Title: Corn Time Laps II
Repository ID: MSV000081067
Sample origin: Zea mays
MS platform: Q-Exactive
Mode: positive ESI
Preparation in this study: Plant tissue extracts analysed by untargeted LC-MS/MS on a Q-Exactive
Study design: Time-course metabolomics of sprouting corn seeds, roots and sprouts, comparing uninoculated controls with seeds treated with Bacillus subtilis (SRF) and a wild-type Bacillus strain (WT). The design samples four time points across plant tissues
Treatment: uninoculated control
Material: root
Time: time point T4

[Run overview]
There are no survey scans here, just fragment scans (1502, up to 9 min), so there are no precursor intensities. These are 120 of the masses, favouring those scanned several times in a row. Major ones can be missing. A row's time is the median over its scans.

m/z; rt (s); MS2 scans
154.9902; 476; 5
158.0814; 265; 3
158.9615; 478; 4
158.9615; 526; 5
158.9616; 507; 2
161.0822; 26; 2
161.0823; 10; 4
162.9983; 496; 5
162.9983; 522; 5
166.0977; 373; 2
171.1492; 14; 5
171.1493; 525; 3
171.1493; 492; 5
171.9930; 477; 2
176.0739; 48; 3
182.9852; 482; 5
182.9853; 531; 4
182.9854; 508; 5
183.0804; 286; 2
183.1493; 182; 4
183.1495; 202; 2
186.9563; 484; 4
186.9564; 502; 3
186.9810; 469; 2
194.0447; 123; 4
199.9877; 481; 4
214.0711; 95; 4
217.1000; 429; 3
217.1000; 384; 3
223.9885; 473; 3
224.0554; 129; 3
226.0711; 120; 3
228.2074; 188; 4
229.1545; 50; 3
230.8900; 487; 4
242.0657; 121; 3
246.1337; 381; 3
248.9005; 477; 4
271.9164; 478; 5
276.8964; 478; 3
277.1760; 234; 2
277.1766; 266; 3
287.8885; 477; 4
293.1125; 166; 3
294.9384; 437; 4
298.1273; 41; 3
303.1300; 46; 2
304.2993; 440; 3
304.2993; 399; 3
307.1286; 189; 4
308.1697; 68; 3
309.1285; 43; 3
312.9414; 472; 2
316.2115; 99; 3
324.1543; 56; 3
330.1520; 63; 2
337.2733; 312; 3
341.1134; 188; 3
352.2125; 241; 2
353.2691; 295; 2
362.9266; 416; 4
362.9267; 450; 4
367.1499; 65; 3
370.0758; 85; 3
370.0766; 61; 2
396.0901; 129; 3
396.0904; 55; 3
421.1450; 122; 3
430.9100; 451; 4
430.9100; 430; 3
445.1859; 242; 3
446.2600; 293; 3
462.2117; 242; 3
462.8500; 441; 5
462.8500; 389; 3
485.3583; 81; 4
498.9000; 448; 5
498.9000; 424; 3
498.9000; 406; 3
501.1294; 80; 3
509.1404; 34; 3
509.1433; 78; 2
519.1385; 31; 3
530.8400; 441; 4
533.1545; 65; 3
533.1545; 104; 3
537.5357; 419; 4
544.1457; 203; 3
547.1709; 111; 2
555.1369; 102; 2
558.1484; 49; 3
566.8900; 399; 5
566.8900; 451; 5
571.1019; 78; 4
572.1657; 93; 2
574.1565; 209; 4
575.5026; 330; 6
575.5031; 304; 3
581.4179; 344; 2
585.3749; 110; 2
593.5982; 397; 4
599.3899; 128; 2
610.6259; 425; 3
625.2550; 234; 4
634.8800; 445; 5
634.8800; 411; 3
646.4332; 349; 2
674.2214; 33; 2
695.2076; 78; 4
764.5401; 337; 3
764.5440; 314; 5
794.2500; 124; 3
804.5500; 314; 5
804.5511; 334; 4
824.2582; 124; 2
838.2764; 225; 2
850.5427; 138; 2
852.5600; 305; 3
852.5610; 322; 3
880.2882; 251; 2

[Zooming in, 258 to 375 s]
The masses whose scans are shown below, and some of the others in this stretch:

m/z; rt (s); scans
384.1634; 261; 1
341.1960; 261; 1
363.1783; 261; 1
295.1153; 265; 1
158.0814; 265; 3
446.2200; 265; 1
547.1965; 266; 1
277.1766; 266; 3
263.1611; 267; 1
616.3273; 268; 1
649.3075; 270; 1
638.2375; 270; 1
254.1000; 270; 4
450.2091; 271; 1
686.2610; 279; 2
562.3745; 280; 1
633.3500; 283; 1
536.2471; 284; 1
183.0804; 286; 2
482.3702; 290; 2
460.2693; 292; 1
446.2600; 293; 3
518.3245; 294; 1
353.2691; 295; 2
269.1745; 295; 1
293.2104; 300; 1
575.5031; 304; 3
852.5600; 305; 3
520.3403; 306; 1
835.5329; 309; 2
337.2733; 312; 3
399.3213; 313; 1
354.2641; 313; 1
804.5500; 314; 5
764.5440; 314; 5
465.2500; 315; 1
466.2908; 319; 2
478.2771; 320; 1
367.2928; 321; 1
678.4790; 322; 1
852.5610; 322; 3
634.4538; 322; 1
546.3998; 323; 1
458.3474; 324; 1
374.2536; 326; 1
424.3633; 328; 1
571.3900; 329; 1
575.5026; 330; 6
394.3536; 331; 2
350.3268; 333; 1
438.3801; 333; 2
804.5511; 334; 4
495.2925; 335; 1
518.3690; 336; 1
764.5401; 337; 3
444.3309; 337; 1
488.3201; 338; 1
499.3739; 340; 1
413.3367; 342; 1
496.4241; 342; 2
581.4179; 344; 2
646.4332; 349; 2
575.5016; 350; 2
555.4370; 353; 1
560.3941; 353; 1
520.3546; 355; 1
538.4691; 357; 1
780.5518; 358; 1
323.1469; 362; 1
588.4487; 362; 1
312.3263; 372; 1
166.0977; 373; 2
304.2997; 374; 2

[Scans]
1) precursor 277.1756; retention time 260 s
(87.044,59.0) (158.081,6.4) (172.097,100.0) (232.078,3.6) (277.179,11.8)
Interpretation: Ion formula probably C12H25N2O5+. Confidence 0.90.
Annotated peaks: m/z 87.044 C4H7O2+ (C8H18N2O3 lost) | m/z 158.081 C7H12NO3+ (C5H13NO2 lost) | m/z 172.097 C8H14NO3+ (C4H11NO2 lost) | m/z 277.179 precursor

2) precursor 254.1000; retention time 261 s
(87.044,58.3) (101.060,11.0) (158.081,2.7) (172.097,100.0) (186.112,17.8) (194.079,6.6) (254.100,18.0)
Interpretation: [M+Na]+ of C10H17NO5; best candidate, uncertain: 2-[acetyl(2-acetyloxyethyl)amino]ethyl acetate, CC(=O)OCCN(CCOC(C)=O)C(C)=O. Confidence 0.65.
Annotated peaks: m/z 87.044 C4H7O2+ (C6H10NNaO3 lost) | m/z 101.060 C5H9O2+ (C5H8NNaO3 lost) | m/z 172.097 C8H14NO3+ (C2H3NaO2 lost) | m/z 186.112 C9H16NO3+ (CHNaO2 lost) | m/z 194.079 C8H13NNaO3+ (C2H4O2 lost) | m/z 254.100 precursor
Candidates for C10H17NO5 [M+Na]+, with the chance of each: 2-[acetyl(2-acetyloxyethyl)amino]ethyl acetate, CC(=O)OCCN(CCOC(C)=O)C(C)=O 65% | something else 35%

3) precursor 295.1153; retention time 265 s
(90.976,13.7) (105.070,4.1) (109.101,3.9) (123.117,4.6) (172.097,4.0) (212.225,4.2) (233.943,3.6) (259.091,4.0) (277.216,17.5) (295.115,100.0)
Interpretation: Fragments with one fitting formula: 172.097 C8H14NO3+, 123.117 C9H15+, 109.101 C8H13+, 105.070 C8H9+.

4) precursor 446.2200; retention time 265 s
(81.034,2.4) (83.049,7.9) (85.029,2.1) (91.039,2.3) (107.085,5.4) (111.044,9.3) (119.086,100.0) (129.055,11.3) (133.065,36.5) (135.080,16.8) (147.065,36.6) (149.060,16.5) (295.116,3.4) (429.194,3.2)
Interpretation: Formula candidates: C21H36NO7S+, score 0.85. If C21H36NO7S+: assigned ions: 149.060 C9H9O2+, 147.065 C6H11O4+, 135.080 C9H11O+, 133.065 C9H9O+, 129.055 C6H9O3+, 119.086 C9H11+, 111.044 C6H7O2+, 107.085 C8H11+, 83.049 C5H7O+.

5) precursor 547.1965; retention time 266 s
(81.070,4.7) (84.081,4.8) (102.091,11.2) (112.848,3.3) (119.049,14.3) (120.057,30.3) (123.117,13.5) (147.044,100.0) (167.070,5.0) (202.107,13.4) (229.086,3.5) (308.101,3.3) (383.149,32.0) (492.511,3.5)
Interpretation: Ion formula probably C31H31O9+. Confidence 0.77.
Annotated peaks: m/z 81.070 C6H9+ | m/z 119.049 C8H7O+ | m/z 120.057 C8H8O+• | m/z 123.117 C9H15+ | m/z 147.044 C9H7O2+ | m/z 167.070 C9H11O3+ | m/z 383.149 C22H23O6+ (C9H8O3 lost)

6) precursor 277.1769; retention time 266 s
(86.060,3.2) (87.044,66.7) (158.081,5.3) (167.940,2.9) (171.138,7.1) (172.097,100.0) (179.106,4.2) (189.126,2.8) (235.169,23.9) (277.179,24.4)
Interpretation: Ion formula probably C12H25N2O5+. This scan alone may not settle the call. Confidence 0.79.
Annotated peaks: m/z 87.044 C4H7O2+ (C8H18N2O3 lost) | m/z 158.081 C7H12NO3+ (C5H13NO2 lost) | m/z 171.138 C10H19O2+ (C2H6N2O3 lost) | m/z 172.097 C8H14NO3+ (C4H11NO2 lost) | m/z 179.106 C11H15O2+ | m/z 277.179 precursor

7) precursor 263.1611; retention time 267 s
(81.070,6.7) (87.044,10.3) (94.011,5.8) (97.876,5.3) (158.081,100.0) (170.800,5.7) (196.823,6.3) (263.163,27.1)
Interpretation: Ion formula probably C11H23N2O5+. This scan alone may not settle the call. Confidence 0.74.
Annotated peaks: m/z 81.070 C6H9+ (C5H14N2O5 lost) | m/z 87.044 C4H7O2+ (C7H16N2O3 lost) | m/z 158.081 C7H12NO3+ (C4H11NO2 lost) | m/z 263.163 precursor

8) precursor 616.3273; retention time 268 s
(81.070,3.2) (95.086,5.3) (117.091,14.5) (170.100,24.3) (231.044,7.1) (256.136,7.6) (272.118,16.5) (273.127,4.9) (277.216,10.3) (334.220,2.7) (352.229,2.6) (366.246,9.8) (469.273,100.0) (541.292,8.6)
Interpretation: Ion formula probably C29H50N3O9S+. This scan alone may not settle the call. Confidence 0.67.
Annotated peaks: m/z 95.086 C7H11+ | m/z 117.091 C6H13O2+ | m/z 170.100 C9H16NS+ | m/z 256.136 C13H22NO2S+ | m/z 272.118 C18H14N3+ | m/z 277.216 C18H29O2+ | m/z 366.246 C21H36NO2S+ | m/z 469.273 C24H41N2O5S+ (C5H9NO4 lost) | m/z 541.292 C27H45N2O7S+ (C2H5NO2 lost)

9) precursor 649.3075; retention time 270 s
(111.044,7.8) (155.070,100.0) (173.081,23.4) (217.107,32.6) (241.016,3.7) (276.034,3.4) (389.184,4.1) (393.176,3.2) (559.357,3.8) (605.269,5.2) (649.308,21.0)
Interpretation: Ion formula probably C30H49O15+. Confidence 0.66.
Annotated peaks: m/z 111.044 C6H7O2+ | m/z 155.070 C8H11O3+ | m/z 173.081 C8H13O4+ | m/z 217.107 C10H17O5+ | m/z 649.308 precursor
Candidates for C30H48O15 [M+H]+, with the chance of each: O=C1CCCCC(=O)OCCOCCOC(=O)CCCCC(=O)OCCOCCOC(=O)CCCCC(=O)OCCOCCO1 (in silico) 22% | something else 78%

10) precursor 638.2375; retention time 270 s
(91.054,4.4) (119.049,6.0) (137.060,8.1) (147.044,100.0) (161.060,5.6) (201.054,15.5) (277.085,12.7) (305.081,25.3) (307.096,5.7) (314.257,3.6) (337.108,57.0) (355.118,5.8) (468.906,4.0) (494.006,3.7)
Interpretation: Formula candidates: C37H36NO9+, score 0.41.

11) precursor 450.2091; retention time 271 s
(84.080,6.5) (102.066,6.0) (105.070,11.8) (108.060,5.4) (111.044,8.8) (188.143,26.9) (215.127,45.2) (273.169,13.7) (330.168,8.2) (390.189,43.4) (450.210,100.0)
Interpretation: Mass differences fit C2H4O2 to 390.189. Fragments with one fitting formula: 105.070 C8H9+, 84.080 C5H10N+.

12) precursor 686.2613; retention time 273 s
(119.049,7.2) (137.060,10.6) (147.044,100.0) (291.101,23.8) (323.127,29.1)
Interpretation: Likely formula C38H36O11 ([M+NH4]+, ion C38H40NO11+). Confidence 0.81.
Annotated peaks: m/z 119.049 C8H7O+ | m/z 137.060 C8H9O2+ | m/z 147.044 C9H7O2+ | m/z 291.101 C19H15O3+ | m/z 323.127 C20H19O4+

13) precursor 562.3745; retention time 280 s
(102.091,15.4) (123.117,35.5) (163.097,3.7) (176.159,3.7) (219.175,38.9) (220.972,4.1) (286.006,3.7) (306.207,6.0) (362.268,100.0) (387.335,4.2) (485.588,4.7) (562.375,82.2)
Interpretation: Ion formula probably C32H52NO7+. Confidence 0.61.
Annotated peaks: m/z 102.091 C5H12NO+ | m/z 123.117 C9H15+ | m/z 219.175 C15H23O+ | m/z 306.207 C18H28NO3+ | m/z 362.268 C22H36NO3+ | m/z 562.375 precursor
Candidates for C32H51NO7 [M+H]+, with the chance of each: CC(C)(C)c1cc(CCC(=O)OCCN2C(C)(C)CC(OC(=O)CCC(=O)O)CC2(C)C)cc(C(C)(C)C)c1O (in silico) 19% | something else 81%

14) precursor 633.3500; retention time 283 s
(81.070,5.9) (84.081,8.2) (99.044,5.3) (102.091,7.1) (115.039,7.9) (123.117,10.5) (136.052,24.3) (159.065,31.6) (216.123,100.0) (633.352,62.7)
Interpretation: Fragments with one fitting formula: 123.117 C9H15+, 115.039 C5H7O3+, 84.081 C5H10N+, 81.070 C6H9+.

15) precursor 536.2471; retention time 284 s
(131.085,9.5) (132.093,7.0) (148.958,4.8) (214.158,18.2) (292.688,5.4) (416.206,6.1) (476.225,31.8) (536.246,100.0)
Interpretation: Mass differences fit C2H4O2 to 476.225. Fragments with one fitting formula: 131.085 C10H11+.

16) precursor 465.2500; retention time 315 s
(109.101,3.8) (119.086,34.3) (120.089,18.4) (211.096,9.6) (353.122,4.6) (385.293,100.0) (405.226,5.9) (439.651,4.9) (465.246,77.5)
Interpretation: Mass differences fit SO3 to 385.293. Fragments with one fitting formula: 119.086 C9H11+.

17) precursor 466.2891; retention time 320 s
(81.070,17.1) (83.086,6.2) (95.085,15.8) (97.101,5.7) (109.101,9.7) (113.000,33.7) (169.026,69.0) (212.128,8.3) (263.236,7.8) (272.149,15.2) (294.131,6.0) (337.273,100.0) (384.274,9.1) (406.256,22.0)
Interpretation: Ion formula probably C20H46NNaO7P+. This ion alone may not settle the call. Confidence 0.74.
Annotated peaks: m/z 81.070 C6H9+ | m/z 83.086 C6H11+ | m/z 95.085 C7H11+ | m/z 97.101 C7H13+ | m/z 109.101 C8H13+ | m/z 212.128 C11H18NO3+

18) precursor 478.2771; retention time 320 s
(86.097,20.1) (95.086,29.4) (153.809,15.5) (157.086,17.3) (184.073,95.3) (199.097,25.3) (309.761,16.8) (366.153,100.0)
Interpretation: Fragments with one fitting formula: 95.086 C7H11+, 86.097 C5H12N+. Formula candidates: C24H41NNaO7+, score 0.31; C26H40NO7+, score 0.10.

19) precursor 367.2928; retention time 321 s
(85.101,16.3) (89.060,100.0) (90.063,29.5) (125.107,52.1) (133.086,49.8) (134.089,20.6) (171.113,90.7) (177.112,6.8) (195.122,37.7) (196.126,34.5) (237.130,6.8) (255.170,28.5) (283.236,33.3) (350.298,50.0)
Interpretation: Fragments with one fitting formula: 125.107 C7H13N2+, 89.060 C4H9O2+, 85.101 C6H13+.

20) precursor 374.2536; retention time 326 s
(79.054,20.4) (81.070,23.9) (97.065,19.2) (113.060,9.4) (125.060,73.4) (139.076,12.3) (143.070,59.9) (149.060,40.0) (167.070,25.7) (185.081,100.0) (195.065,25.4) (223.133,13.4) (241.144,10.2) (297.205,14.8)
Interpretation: Likely formula C19H32O6 ([M+NH4]+, ion C19H36NO6+). Confidence 0.79.
Annotated peaks: m/z 79.054 C6H7+ | m/z 81.070 C6H9+ | m/z 97.065 C6H9O+ | m/z 113.060 C6H9O2+ | m/z 125.060 C7H9O2+ | m/z 139.076 C8H11O2+ | m/z 143.070 C7H11O3+ | m/z 149.060 C9H9O2+ | m/z 167.070 C9H11O3+ | m/z 185.081 C9H13O4+ (C10H23NO2 lost) | m/z 195.065 C10H11O4+ | m/z 241.144 C13H21O4+ (C6H15NO2 lost) | m/z 297.205 C17H29O4+ (C2H7NO2 lost)

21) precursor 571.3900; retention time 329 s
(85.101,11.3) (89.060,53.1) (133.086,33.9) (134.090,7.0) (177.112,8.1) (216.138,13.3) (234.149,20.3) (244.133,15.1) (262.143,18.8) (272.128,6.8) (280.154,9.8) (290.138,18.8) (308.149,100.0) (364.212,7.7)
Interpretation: Fragments with one fitting formula: 89.060 C4H9O2+, 85.101 C6H13+.

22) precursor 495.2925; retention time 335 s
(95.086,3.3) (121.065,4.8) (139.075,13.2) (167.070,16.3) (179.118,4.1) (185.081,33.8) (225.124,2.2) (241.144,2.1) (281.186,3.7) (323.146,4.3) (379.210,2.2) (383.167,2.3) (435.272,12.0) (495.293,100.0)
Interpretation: Likely formula C25H44O8 ([M+Na]+, ion C25H44NaO8+). Confidence 0.73.
Annotated peaks: m/z 95.086 C7H11+ | m/z 121.065 C8H9O+ | m/z 139.075 C8H11O2+ | m/z 167.070 C9H11O3+ | m/z 185.081 C9H13O4+ | m/z 241.144 C13H21O4+ | m/z 323.146 C15H24NaO6+ (C10H20O2 lost) | m/z 379.210 C19H32NaO6+ (C6H12O2 lost) | m/z 383.167 C17H28NaO8+ (C8H16 lost) | m/z 435.272 C23H40NaO6+ (C2H4O2 lost) | m/z 495.293 precursor

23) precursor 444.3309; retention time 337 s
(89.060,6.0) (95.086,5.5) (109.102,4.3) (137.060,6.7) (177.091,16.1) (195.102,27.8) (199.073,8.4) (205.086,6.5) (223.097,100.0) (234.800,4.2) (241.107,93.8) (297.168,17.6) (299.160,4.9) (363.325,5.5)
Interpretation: Fragments with one fitting formula: 95.086 C7H11+, 89.060 C4H9O2+. Formula candidates: C24H46NO6+, score 0.47.

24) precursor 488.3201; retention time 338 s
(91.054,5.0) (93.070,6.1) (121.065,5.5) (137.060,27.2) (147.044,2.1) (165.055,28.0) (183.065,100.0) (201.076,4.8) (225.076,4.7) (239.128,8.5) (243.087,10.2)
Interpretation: Fragments with one fitting formula: 93.070 C7H9+, 91.054 C7H7+.

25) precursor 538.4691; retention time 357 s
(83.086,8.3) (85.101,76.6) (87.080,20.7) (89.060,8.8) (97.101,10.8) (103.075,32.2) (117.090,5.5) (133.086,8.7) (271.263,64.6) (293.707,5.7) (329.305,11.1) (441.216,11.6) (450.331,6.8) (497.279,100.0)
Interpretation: Fragments with one fitting formula: 97.101 C7H13+, 89.060 C4H9O2+, 85.101 C6H13+, 83.086 C6H11+.

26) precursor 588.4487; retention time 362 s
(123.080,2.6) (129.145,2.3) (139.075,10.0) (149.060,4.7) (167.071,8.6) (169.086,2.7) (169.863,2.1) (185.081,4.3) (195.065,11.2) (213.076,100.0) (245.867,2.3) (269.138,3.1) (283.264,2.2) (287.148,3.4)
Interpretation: Likely formula C32H58O8 ([M+NH4]+, ion C32H62NO8+). Confidence 0.87.
Annotated peaks: m/z 139.075 C8H11O2+ | m/z 149.060 C9H9O2+ | m/z 167.071 C9H11O3+ | m/z 185.081 C9H13O4+ | m/z 195.065 C10H11O4+ | m/z 213.076 C10H13O5+
Candidates for C32H58O8 [M+NH4]+, with the chance of each: tris(2-ethylhexyl) 2-acetyloxypropane-1,2,3-tricarboxylate, CCCCC(CC)COC(=O)CC(CC(=O)OCC(CC)CCCC)(OC(C)=O)C(=O)OCC(CC)CCCC 27% | something else 73%

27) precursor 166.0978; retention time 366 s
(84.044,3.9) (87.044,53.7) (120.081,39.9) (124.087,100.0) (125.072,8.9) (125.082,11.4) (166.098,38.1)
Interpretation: Likely formula C8H11N3O ([M+H]+, ion C8H12N3O+).

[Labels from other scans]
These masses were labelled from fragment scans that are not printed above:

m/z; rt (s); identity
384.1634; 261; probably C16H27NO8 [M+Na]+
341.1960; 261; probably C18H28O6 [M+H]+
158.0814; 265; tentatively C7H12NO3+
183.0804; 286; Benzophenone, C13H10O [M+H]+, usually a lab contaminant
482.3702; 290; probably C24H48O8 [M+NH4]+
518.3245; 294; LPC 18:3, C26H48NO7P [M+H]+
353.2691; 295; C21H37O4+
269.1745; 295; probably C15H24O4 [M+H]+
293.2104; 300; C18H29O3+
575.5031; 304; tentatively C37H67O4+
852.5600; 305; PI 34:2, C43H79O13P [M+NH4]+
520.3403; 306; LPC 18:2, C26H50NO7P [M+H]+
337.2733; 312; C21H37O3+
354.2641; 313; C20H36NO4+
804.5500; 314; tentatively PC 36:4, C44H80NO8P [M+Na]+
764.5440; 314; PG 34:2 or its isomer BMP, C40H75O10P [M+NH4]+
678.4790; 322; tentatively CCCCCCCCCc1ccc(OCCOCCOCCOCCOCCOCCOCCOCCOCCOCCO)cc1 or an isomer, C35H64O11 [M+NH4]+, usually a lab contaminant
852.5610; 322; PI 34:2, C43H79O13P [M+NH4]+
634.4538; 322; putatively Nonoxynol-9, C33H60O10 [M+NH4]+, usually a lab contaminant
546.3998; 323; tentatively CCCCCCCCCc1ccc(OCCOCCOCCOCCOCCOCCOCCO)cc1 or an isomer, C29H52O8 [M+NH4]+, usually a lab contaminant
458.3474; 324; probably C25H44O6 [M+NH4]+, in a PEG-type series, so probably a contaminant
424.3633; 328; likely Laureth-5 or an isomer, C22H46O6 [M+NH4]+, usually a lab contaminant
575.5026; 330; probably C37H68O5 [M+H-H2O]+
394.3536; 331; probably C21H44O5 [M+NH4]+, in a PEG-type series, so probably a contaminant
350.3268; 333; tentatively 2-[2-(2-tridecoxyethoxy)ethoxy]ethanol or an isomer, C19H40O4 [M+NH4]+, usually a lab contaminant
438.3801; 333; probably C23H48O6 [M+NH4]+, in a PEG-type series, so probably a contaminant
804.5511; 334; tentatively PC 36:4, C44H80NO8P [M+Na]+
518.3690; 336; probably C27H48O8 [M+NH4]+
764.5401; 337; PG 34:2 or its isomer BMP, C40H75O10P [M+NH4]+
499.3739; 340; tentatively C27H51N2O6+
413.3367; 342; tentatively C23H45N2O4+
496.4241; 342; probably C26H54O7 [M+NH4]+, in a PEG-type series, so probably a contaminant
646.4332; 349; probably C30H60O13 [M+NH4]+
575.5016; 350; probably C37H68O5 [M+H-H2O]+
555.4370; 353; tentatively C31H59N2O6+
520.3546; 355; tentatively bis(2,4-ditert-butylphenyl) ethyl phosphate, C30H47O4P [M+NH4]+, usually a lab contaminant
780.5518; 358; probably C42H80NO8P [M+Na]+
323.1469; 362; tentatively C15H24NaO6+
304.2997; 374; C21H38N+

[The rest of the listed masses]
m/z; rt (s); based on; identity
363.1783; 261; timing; probably [M+Na]+ of the molecule that gives 341.1960 (C18H28O6)
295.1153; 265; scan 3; not assigned
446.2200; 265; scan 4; not assigned
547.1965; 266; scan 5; tentatively C31H31O9+
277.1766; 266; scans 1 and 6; tentatively C12H25N2O5+
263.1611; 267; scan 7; tentatively C11H23N2O5+
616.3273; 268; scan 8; tentatively C29H50N3O9S+
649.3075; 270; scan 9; tentatively C30H49O15+
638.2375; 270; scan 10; not assigned
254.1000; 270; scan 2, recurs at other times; tentatively 2-[acetyl(2-acetyloxyethyl)amino]ethyl acetate, C10H17NO5 [M+Na]+, usually a lab contaminant (perhaps background, or a peak's tail)
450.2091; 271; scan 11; not assigned
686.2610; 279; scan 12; probably C38H36O11 [M+NH4]+
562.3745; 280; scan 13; tentatively C32H52NO7+
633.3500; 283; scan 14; not assigned
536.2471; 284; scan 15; not assigned
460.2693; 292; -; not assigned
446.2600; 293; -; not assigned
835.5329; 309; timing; probably [M+H]+ of the molecule that gives 852.5600 (PI 34:2)
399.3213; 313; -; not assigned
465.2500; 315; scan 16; not assigned
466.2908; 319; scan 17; tentatively C20H46NNaO7P+
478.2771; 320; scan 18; not assigned
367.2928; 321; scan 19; not assigned
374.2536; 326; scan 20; probably C19H32O6 [M+NH4]+
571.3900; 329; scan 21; not assigned
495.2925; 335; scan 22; probably C25H44O8 [M+Na]+
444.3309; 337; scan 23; not assigned
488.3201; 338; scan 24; not assigned
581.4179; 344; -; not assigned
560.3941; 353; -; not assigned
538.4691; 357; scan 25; not assigned
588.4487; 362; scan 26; probably C32H58O8 [M+NH4]+
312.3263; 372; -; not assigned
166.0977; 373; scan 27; probably C8H11N3O [M+H]+

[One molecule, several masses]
- At 261 s, 2 masses probably come from one molecule, C18H28O6: 341.1960 [M+H]+ and 363.1783 [M+Na]+.
- At 305 s, 2 masses probably come from one molecule, PI 34:2 (C43H79O13P): 852.5600 [M+NH4]+ and 835.5329 [M+H]+.